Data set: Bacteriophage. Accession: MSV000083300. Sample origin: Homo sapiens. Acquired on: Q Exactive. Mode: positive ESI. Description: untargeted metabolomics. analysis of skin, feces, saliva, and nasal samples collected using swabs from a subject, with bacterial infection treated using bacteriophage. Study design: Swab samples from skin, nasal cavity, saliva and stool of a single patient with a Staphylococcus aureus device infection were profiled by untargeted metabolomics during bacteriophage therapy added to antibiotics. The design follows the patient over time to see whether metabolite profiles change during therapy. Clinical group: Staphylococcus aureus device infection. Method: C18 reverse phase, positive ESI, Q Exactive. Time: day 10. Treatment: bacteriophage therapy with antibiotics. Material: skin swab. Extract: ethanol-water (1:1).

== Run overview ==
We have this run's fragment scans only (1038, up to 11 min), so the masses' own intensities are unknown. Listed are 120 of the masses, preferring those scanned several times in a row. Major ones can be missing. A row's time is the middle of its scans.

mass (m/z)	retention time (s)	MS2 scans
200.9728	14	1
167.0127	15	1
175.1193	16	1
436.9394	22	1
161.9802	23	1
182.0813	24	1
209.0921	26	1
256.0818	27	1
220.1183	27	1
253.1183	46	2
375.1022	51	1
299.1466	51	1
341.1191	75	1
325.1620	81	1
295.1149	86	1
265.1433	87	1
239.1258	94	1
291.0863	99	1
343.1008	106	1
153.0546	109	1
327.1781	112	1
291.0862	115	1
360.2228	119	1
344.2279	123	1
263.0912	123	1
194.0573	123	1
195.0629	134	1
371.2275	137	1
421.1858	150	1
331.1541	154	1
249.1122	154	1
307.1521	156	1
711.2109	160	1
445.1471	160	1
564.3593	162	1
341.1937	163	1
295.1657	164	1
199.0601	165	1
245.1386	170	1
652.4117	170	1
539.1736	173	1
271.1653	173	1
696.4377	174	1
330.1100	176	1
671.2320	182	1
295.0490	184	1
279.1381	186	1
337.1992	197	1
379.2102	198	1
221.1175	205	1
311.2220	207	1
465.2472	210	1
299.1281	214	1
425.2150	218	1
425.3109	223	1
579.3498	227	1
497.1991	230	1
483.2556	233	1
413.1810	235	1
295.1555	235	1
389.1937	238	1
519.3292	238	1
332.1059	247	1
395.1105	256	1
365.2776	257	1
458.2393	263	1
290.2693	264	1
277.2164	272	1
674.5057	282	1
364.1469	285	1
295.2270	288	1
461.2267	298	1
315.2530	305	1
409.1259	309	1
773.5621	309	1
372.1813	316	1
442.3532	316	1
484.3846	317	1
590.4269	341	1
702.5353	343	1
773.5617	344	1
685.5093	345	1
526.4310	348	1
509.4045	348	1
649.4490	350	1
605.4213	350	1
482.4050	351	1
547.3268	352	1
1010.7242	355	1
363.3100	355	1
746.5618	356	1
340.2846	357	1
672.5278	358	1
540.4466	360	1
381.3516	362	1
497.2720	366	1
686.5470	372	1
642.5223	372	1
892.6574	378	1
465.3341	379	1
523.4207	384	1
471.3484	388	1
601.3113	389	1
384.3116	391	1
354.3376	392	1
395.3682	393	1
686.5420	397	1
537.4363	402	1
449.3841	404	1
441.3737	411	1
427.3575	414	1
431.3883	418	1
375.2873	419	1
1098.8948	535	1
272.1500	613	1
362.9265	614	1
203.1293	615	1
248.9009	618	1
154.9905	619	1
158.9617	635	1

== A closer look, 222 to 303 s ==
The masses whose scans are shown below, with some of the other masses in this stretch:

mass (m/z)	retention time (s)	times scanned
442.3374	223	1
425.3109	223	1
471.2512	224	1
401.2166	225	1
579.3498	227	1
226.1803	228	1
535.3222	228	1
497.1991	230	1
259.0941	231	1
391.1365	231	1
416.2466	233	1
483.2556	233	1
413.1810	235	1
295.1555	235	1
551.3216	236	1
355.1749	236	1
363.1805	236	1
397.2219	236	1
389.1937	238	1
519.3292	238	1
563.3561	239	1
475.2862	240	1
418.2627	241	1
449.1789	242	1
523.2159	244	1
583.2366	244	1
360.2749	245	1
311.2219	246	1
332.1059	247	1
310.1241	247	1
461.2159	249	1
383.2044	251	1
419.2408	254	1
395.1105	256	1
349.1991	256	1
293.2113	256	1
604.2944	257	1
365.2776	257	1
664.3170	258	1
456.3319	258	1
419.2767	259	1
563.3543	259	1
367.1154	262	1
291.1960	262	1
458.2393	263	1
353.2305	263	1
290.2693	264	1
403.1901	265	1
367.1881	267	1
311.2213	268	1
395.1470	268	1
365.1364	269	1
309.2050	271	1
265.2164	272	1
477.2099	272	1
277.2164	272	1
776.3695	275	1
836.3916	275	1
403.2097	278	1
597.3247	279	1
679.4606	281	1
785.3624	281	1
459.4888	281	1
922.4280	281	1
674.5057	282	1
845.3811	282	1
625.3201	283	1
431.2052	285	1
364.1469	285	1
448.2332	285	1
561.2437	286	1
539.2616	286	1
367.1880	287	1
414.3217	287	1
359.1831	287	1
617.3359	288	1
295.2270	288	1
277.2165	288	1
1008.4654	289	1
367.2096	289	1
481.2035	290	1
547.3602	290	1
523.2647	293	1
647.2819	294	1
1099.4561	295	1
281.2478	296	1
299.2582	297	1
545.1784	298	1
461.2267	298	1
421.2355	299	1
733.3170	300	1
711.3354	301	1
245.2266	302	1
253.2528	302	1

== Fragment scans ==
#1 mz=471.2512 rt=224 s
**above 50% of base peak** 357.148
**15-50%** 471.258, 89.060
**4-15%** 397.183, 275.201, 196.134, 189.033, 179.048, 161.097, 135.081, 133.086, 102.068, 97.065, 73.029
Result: Fragments with one fitting formula: 135.081 C9H11O+, 133.086 C6H13O3+, 97.065 C6H9O+, 89.060 C4H9O2+, 73.029 C3H5O2+. Tentative formulas, best first: C23H39N2O6S+ 0.19. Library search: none.

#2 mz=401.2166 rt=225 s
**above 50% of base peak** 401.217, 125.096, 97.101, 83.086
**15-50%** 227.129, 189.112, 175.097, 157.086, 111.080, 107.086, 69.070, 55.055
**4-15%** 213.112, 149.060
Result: Best ion formula, uncertain: C20H33O8+.
Annotated peaks: 55.055 C4H7+; 69.070 C5H9+; 83.086 C6H11+; 97.101 C7H13+; 107.086 C8H11+; 111.080 C7H11O+; 125.096 C8H13O+; 149.060 C9H9O2+; 157.086 C8H13O3+; 175.097 C8H15O4+; 189.112 C9H17O4+; 213.112 C11H17O4+; 227.129 C12H19O4+; 401.217 C20H33O8+ (precursor)

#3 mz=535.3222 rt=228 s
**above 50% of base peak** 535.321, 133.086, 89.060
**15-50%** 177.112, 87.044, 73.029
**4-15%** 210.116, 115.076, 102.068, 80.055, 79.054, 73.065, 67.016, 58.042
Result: Fragments with one fitting formula: 133.086 C6H13O3+, 115.076 C6H11O2+, 89.060 C4H9O2+, 87.044 C4H7O2+, 79.054 C6H7+, 73.065 C4H9O+, 73.029 C3H5O2+. Tentative formulas, best first: C25H47N2O10+ 0.33. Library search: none.

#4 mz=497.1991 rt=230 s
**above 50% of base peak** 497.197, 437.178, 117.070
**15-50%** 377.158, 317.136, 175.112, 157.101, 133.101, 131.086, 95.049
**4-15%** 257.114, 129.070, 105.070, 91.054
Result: Ion C22H34NaO11+, likely [M+Na]+ of C22H34O11; structure open.
Annotated peaks: 91.054 C7H7+; 95.049 C6H7O+; 105.070 C8H9+; 117.070 C9H9+; 129.070 C10H9+; 131.086 C10H11+; 133.101 C10H13+; 157.101 C12H13+; 175.112 C12H15O+; 257.114 C14H18NaO3+; 317.136 C16H22NaO5+; 377.158 C18H26NaO7+; 437.178 C20H30NaO9+ (C2H4O2 lost); 497.197 C22H34NaO11+ (precursor)

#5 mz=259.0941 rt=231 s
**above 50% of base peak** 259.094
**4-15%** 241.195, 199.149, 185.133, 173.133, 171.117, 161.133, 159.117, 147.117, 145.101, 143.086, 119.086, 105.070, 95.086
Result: Best ion formula, uncertain: C13H16NaO4+. This ion alone may not settle the call.
Annotated peaks: 95.086 C7H11+; 105.070 C8H9+; 119.086 C9H11+; 143.086 C11H11+; 145.101 C11H13+; 147.117 C11H15+; 259.094 C13H16NaO4+ (precursor)

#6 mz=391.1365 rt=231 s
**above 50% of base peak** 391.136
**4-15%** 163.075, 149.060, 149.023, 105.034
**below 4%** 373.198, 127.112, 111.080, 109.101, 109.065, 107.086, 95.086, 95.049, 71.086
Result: Best ion formula, uncertain: C18H24NaO8+. A better scan would help confirm this.
Annotated peaks: 71.086 C5H11+; 95.049 C6H7O+; 95.086 C7H11+; 105.034 C7H5O+; 107.086 C8H11+; 109.065 C7H9O+; 109.101 C8H13+; 111.080 C7H11O+; 127.112 C8H15O+; 149.023 C8H5O3+; 149.060 C9H9O2+; 163.075 C10H11O2+; 391.136 C18H24NaO8+ (precursor)

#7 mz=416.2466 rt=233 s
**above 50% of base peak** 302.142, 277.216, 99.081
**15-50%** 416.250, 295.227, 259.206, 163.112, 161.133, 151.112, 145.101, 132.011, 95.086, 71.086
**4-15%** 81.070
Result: Ion C21H38NO5S+, likely [M+H]+ of C21H37NO5S; structure open.
Annotated peaks: 71.086 C5H11+; 81.070 C6H9+; 95.086 C7H11+; 99.081 C6H11O+; 132.011 C4H6NO2S+; 145.101 C11H13+; 151.112 C10H15O+; 161.133 C12H17+; 163.112 C11H15O+; 259.206 C18H27O+; 277.216 C18H29O2+; 295.227 C18H31O3+; 302.142 C14H24NO4S+; 416.250 C21H38NO5S+ (precursor)
Ranked candidates for C21H37NO5S [M+H]+: CCCCCC(=O)CC(C=CCCCCCCCC(=O)O)SCC(N)C(=O)O (in silico), p=7%; CCCCCC(O)C(C=C=CCCCCCCCC(=O)O)SCC(N)C(=O)O (in silico), p=3%; something else, p=90%

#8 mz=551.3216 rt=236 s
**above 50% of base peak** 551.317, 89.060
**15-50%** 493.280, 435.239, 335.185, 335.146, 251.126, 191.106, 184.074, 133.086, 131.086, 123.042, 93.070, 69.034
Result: Fragments with one fitting formula: 133.086 C6H13O3+, 131.086 C10H11+, 93.070 C7H9+, 89.060 C4H9O2+, 69.034 C4H5O+. No confident formula. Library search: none.

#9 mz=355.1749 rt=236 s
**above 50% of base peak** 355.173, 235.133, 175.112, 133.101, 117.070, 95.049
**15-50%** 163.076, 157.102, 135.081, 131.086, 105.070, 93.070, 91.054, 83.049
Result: Mass differences fit C6H12O6 to 175.112. Tentative formulas, best first: C18H27O7+ 0.85. The first would be C18H26O7 as [M+H]+. Under C18H27O7+: assigned ions: 235.133 C14H19O3+, 175.112 C12H15O+, 163.076 C10H11O2+, 157.102 C12H13+, 135.081 C9H11O+, 133.101 C10H13+, 131.086 C10H11+, 117.070 C9H9+, 105.070 C8H9+, 95.049 C6H7O+, 93.070 C7H9+, 91.054 C7H7+, 83.049 C5H7O+. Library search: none. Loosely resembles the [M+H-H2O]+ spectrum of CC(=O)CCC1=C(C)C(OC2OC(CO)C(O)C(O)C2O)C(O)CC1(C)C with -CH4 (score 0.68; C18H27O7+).

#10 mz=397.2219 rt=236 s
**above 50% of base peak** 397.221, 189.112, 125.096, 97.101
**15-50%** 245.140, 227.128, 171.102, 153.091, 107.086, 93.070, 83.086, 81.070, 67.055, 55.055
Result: Best ion formula, uncertain: C21H33O7+. This ion alone may not settle the call.
Annotated peaks: 55.055 C4H7+; 67.055 C5H7+; 81.070 C6H9+; 83.086 C6H11+; 93.070 C7H9+; 97.101 C7H13+; 107.086 C8H11+; 125.096 C8H13O+; 153.091 C9H13O2+; 171.102 C9H15O3+; 189.112 C9H17O4+; 227.128 C12H19O4+; 245.140 C12H21O5+; 397.221 C21H33O7+ (precursor)

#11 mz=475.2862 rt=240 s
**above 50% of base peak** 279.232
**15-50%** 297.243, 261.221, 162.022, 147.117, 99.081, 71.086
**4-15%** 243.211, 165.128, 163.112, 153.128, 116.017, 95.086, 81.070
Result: Fragments with one fitting formula: 165.128 C11H17O+, 163.112 C11H15O+, 153.128 C10H17O+, 147.117 C11H15+, 99.081 C6H11O+, 95.086 C7H11+, 81.070 C6H9+, 71.086 C5H11+. Tentative formulas, best first: C31H39O4+ 0.08. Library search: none.

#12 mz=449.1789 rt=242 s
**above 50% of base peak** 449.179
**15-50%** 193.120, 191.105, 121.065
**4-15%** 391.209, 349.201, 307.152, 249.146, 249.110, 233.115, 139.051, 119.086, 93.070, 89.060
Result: Best ion formula, uncertain: C21H30NaO9+.
Annotated peaks: 89.060 C4H9O2+; 93.070 C7H9+; 119.086 C9H11+; 121.065 C8H9O+; 191.105 C10H16NaO2+; 193.120 C10H18NaO2+; 233.115 C12H18NaO3+; 249.110 C12H18NaO4+; 249.146 C13H22NaO3+; 307.152 C15H24NaO5+; 449.179 C21H30NaO9+ (precursor)

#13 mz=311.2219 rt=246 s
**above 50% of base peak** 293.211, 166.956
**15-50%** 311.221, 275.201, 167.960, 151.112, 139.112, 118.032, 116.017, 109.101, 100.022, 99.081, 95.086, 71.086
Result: Best ion formula, uncertain: C18H31O4+.
Annotated peaks: 71.086 C5H11+; 95.086 C7H11+; 99.081 C6H11O+; 109.101 C8H13+; 139.112 C9H15O+; 151.112 C10H15O+; 275.201 C18H27O2+ (2 H2O lost); 293.211 C18H29O3+ (H2O lost); 311.221 C18H31O4+ (precursor)

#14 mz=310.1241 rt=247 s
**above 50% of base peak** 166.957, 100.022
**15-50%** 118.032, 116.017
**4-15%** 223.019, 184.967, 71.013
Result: Best ion formula, uncertain: C12H25NO4PS+.
Annotated peaks: 100.022 C4H6NS+; 116.017 C4H6NOS+; 118.032 C4H8NOS+; 166.957 C3H4O4PS+; 223.019 C7H12O4PS+ (C5H13N lost)
Ranked candidates for C12H24NO4PS [M+H]+: CCCCOP(=O)(OCCCC)SC=CC(=O)NC (in silico), p=13%; something else, p=87%

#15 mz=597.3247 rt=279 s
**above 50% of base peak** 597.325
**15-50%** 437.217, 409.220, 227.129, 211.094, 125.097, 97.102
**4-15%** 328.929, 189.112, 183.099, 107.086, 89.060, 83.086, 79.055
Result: Best ion formula, uncertain: C29H50NaO11+.
Annotated peaks: 79.055 C6H7+; 83.086 C6H11+; 89.060 C4H9O2+; 97.102 C7H13+; 107.086 C8H11+; 125.097 C8H13O+; 183.099 C8H16NaO3+; 189.112 C9H17O4+; 211.094 C9H16NaO4+; 227.129 C12H19O4+; 409.220 C20H34NaO7+; 597.325 C29H50NaO11+ (precursor)

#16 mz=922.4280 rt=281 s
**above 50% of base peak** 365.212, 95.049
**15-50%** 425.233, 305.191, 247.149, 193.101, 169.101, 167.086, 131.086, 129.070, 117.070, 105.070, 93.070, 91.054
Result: Fragments with one fitting formula: 169.101 C13H13+, 131.086 C10H11+, 129.070 C10H9+, 117.070 C9H9+, 105.070 C8H9+, 95.049 C6H7O+, 93.070 C7H9+, 91.054 C7H7+. No confident formula. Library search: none.

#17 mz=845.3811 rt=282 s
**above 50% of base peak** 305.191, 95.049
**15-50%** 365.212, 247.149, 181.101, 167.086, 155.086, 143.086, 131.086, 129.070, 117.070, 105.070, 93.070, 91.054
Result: Fragments with one fitting formula: 155.086 C12H11+, 143.086 C11H11+, 131.086 C10H11+, 129.070 C10H9+, 117.070 C9H9+, 105.070 C8H9+, 95.049 C6H7O+, 93.070 C7H9+, 91.054 C7H7+. No confident formula. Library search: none.

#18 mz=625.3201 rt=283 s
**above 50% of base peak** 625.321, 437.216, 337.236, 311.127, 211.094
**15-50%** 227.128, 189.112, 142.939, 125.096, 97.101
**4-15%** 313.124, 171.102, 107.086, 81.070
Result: Best ion formula, uncertain: C30H50NaO12+.
Annotated peaks: 81.070 C6H9+; 97.101 C7H13+; 107.086 C8H11+; 125.096 C8H13O+; 171.102 C9H15O3+; 189.112 C9H17O4+; 211.094 C9H16NaO4+; 227.128 C12H19O4+; 337.236 C18H34NaO4+; 437.216 C21H34NaO8+; 625.321 C30H50NaO12+ (precursor)

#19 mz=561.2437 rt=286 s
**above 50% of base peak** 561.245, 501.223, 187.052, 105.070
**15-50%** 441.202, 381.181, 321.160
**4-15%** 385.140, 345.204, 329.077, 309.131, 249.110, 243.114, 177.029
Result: Mass differences fit C2H4O2 to 501.223, C6H12O6 to 381.181. Fragments with one fitting formula: 105.070 C8H9+. No confident formula. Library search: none.

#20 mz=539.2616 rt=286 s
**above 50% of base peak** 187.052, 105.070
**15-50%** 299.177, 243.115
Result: Fragments with one fitting formula: 105.070 C8H9+. Tentative formulas, best first: C29H40NaO8+ 0.49; C24H44O11P+ 0.45. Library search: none.

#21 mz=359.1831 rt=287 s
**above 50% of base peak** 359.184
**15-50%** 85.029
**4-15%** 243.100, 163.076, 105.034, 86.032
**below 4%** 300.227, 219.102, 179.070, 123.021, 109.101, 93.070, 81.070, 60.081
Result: Best ion formula, uncertain: C19H28NaO5+. A better scan would help confirm this.
Annotated peaks: 81.070 C6H9+; 85.029 C4H5O2+; 93.070 C7H9+; 105.034 C7H5O+; 109.101 C8H13+; 163.076 C10H11O2+; 179.070 C10H11O3+; 219.102 C13H15O3+; 243.100 C13H16NaO3+; 359.184 C19H28NaO5+ (precursor)

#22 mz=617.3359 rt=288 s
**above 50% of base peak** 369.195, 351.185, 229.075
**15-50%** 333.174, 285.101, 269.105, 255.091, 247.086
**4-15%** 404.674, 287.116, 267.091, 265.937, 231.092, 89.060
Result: Fragments with one fitting formula: 89.060 C4H9O2+. No confident formula. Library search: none.

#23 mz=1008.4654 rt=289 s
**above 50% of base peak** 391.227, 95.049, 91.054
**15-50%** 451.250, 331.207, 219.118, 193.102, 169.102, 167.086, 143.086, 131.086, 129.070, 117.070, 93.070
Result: Fragments with one fitting formula: 167.086 C13H11+, 143.086 C11H11+, 131.086 C10H11+, 129.070 C10H9+, 117.070 C9H9+, 95.049 C6H7O+, 93.070 C7H9+, 91.054 C7H7+. No confident formula. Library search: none.

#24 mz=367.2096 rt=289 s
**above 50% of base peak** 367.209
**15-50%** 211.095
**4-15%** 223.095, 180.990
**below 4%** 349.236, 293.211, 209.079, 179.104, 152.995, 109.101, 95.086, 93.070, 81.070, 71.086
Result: Ion C18H32NaO6+, likely [M+Na]+ of C18H32O6; structure open.
Annotated peaks: 71.086 C5H11+; 81.070 C6H9+; 93.070 C7H9+; 95.086 C7H11+; 109.101 C8H13+; 179.104 C9H16NaO2+; 209.079 C9H14NaO4+; 211.095 C9H16NaO4+; 223.095 C10H16NaO4+; 293.211 C18H29O3+; 367.209 C18H32NaO6+ (precursor)

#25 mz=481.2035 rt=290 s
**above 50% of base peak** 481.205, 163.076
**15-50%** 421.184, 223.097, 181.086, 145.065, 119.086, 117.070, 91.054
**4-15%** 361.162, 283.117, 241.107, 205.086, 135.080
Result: Fragments with one fitting formula: 135.080 C9H11O+, 119.086 C9H11+, 117.070 C9H9+, 91.054 C7H7+. No confident formula. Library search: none.

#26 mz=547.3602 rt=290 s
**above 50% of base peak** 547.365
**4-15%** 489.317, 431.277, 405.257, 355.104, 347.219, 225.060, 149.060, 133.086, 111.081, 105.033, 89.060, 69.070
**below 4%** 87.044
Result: Fragments with one fitting formula: 133.086 C6H13O3+, 111.081 C7H11O+, 89.060 C4H9O2+, 87.044 C4H7O2+, 69.070 C5H9+. No confident formula. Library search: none.

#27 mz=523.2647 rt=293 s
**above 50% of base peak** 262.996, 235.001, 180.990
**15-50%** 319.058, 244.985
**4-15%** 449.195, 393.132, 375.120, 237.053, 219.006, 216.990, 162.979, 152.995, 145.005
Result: Best ion formula, uncertain: C24H44O10P+.
Annotated peaks: 145.005 C5H6O3P+; 152.995 C3H6O5P+; 162.979 C4H4O5P+; 180.990 C4H6O6P+; 216.990 C7H6O6P+; 219.006 C7H8O6P+; 235.001 C7H8O7P+; 237.053 C8H14O6P+; 244.985 C8H6O7P+; 262.996 C8H8O8P+; 393.132 C16H26O9P+; 449.195 C20H34O9P+ (C4H10O lost)
Ranked candidates for C24H43O10P [M+H]+: CCCCOC(=O)CC(C(=O)OCCCC)P(=O)(O)C(CC(=O)OCCCC)C(=O)OCCCC (in silico), p=22%; something else, p=78%

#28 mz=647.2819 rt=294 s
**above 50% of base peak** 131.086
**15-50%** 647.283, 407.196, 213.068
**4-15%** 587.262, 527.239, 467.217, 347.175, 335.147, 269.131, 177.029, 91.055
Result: Mass differences fit C2H4O2 to 587.262. Fragments with one fitting formula: 131.086 C10H11+, 91.055 C7H7+. No confident formula. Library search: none.

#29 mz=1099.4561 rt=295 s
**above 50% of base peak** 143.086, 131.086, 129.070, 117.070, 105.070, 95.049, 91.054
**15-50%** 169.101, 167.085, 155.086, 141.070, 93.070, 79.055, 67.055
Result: Fragments with one fitting formula: 169.101 C13H13+, 155.086 C12H11+, 143.086 C11H11+, 141.070 C11H9+, 131.086 C10H11+, 129.070 C10H9+, 117.070 C9H9+, 105.070 C8H9+, 95.049 C6H7O+, 93.070 C7H9+, 91.054 C7H7+, 79.055 C6H7+, 67.055 C5H7+. No confident formula. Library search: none.

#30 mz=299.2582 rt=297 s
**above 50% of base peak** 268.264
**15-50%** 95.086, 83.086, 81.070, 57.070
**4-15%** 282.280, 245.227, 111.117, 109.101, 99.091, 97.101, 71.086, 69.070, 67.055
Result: Ion formula C18H35O3+; adduct and structure open.
Annotated peaks: 57.070 C4H9+; 67.055 C5H7+; 69.070 C5H9+; 71.086 C5H11+; 81.070 C6H9+; 83.086 C6H11+; 95.086 C7H11+; 97.101 C7H13+; 109.101 C8H13+; 111.117 C8H15+; 245.227 C18H29+ (3 H2O lost)
Ranked candidates for C18H34O3 [M+H]+: FA 18:1+1O, CCCCCCCCC1OC1CCCCCCCC(=O)O, p=23%; something else, p=77%

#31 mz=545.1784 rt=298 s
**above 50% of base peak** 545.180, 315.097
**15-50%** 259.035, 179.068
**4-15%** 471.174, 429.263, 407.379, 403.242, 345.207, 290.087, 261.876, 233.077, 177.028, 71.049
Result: Fragments with one fitting formula: 71.049 C4H7O+. No confident formula. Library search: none.

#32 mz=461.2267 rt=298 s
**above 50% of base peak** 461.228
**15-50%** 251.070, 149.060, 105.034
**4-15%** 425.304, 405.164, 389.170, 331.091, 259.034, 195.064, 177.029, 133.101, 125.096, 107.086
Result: Mass differences fit C4H8 to 405.164. Fragments with one fitting formula: 133.101 C10H13+, 125.096 C8H13O+, 107.086 C8H11+. No confident formula. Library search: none.

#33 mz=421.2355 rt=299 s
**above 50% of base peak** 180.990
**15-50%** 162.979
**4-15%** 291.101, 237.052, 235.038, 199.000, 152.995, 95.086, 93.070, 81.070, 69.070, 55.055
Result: Best ion formula, uncertain: C20H38O7P+. This ion alone may not settle the call.
Annotated peaks: 55.055 C4H7+; 69.070 C5H9+; 81.070 C6H9+; 93.070 C7H9+; 95.086 C7H11+; 152.995 C3H6O5P+; 162.979 C4H4O5P+; 180.990 C4H6O6P+; 199.000 C4H8O7P+; 235.038 C8H12O6P+; 237.052 C8H14O6P+; 291.101 C12H20O6P+

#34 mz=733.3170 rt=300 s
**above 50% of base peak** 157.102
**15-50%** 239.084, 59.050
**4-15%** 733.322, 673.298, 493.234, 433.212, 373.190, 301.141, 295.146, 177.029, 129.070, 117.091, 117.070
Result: Fragments with one fitting formula: 157.102 C12H13+, 129.070 C10H9+, 117.091 C6H13O2+, 59.050 C3H7O+. Tentative formulas, best first: C32H55NaO15P+ 0.09. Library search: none.

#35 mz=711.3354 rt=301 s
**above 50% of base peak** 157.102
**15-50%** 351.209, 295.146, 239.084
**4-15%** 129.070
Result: Fragments with one fitting formula: 157.102 C12H13+, 129.070 C10H9+. No confident formula. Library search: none.

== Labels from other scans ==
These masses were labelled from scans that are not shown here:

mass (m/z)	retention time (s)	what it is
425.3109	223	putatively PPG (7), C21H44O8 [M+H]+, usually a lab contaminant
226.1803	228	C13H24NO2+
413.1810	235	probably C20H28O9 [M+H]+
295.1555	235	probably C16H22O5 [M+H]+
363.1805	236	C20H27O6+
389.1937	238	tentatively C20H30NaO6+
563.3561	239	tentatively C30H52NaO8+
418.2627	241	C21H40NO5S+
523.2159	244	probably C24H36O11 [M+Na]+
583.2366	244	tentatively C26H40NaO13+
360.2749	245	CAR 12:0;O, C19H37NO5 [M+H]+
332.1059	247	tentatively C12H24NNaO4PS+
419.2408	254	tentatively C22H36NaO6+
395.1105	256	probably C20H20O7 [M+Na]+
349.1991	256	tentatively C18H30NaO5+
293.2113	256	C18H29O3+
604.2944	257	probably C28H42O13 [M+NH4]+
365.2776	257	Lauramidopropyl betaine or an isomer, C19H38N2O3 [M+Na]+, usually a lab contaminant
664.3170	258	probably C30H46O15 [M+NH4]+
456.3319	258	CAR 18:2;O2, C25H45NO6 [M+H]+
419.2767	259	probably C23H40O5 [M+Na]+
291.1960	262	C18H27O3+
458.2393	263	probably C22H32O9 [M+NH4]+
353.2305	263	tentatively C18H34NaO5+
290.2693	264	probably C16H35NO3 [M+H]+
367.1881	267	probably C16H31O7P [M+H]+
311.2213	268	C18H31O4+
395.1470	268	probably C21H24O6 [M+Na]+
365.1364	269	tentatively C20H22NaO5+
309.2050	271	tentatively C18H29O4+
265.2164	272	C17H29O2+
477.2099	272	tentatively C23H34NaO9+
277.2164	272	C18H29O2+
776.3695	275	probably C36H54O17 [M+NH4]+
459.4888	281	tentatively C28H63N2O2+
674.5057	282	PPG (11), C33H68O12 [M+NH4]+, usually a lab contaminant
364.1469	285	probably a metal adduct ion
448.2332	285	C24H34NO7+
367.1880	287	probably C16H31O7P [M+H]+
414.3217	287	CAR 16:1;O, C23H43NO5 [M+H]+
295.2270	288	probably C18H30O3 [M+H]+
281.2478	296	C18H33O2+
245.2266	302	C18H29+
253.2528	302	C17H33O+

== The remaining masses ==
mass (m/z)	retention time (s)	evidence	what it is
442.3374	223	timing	probably [M+NH4]+ of the molecule that gives 425.3109 (putatively PPG (7)), usually a lab contaminant
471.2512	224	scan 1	unknown
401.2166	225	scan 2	tentatively C20H33O8+
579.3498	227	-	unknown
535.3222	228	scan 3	unknown
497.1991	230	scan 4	probably C22H34O11 [M+Na]+
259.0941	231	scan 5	tentatively C13H16NaO4+
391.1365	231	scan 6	tentatively C18H24NaO8+
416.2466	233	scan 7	probably C21H37NO5S [M+H]+
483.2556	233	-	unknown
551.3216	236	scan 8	unknown
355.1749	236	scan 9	unknown
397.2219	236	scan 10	tentatively C21H33O7+
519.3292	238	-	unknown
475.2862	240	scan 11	unknown
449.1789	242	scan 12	tentatively C21H30NaO9+
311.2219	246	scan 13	tentatively C18H31O4+
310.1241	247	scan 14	tentatively C12H25NO4PS+
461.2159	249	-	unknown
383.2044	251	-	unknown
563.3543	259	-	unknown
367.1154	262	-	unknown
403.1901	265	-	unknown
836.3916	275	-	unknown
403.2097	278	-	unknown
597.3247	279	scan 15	tentatively C29H50NaO11+
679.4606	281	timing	probably [M+Na]+ of the molecule that gives 674.5057 (PPG (11)), usually a lab contaminant
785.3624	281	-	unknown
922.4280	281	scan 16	unknown
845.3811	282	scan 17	unknown
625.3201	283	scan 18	tentatively C30H50NaO12+
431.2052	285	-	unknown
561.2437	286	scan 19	unknown
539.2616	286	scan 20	unknown
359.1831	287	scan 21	tentatively C19H28NaO5+
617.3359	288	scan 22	unknown
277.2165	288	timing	probably [M+H-H2O]+ of the molecule that gives 295.2270 (C18H30O3)
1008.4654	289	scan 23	unknown
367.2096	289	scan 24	probably C18H32O6 [M+Na]+
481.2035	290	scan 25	unknown
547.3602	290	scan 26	unknown
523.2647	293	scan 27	tentatively C24H44O10P+
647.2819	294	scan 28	unknown
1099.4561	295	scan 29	unknown
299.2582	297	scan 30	C18H35O3+
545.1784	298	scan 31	unknown
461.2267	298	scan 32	unknown
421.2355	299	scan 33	tentatively C20H38O7P+
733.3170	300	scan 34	unknown
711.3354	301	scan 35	unknown

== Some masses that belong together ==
- At 223 s, 2 masses probably come from one molecule, putatively PPG (7) (C21H44O8), usually a lab contaminant: 425.3109 [M+H]+ and 442.3374 [M+NH4]+.
- At 282 s, 2 masses probably come from one molecule, PPG (11) (C33H68O12), usually a lab contaminant: 674.5057 [M+NH4]+ and 679.4606 [M+Na]+.
- At 288 s, 2 masses probably come from one molecule, C18H30O3: 295.2270 [M+H]+ and 277.2165 [M+H-H2O]+.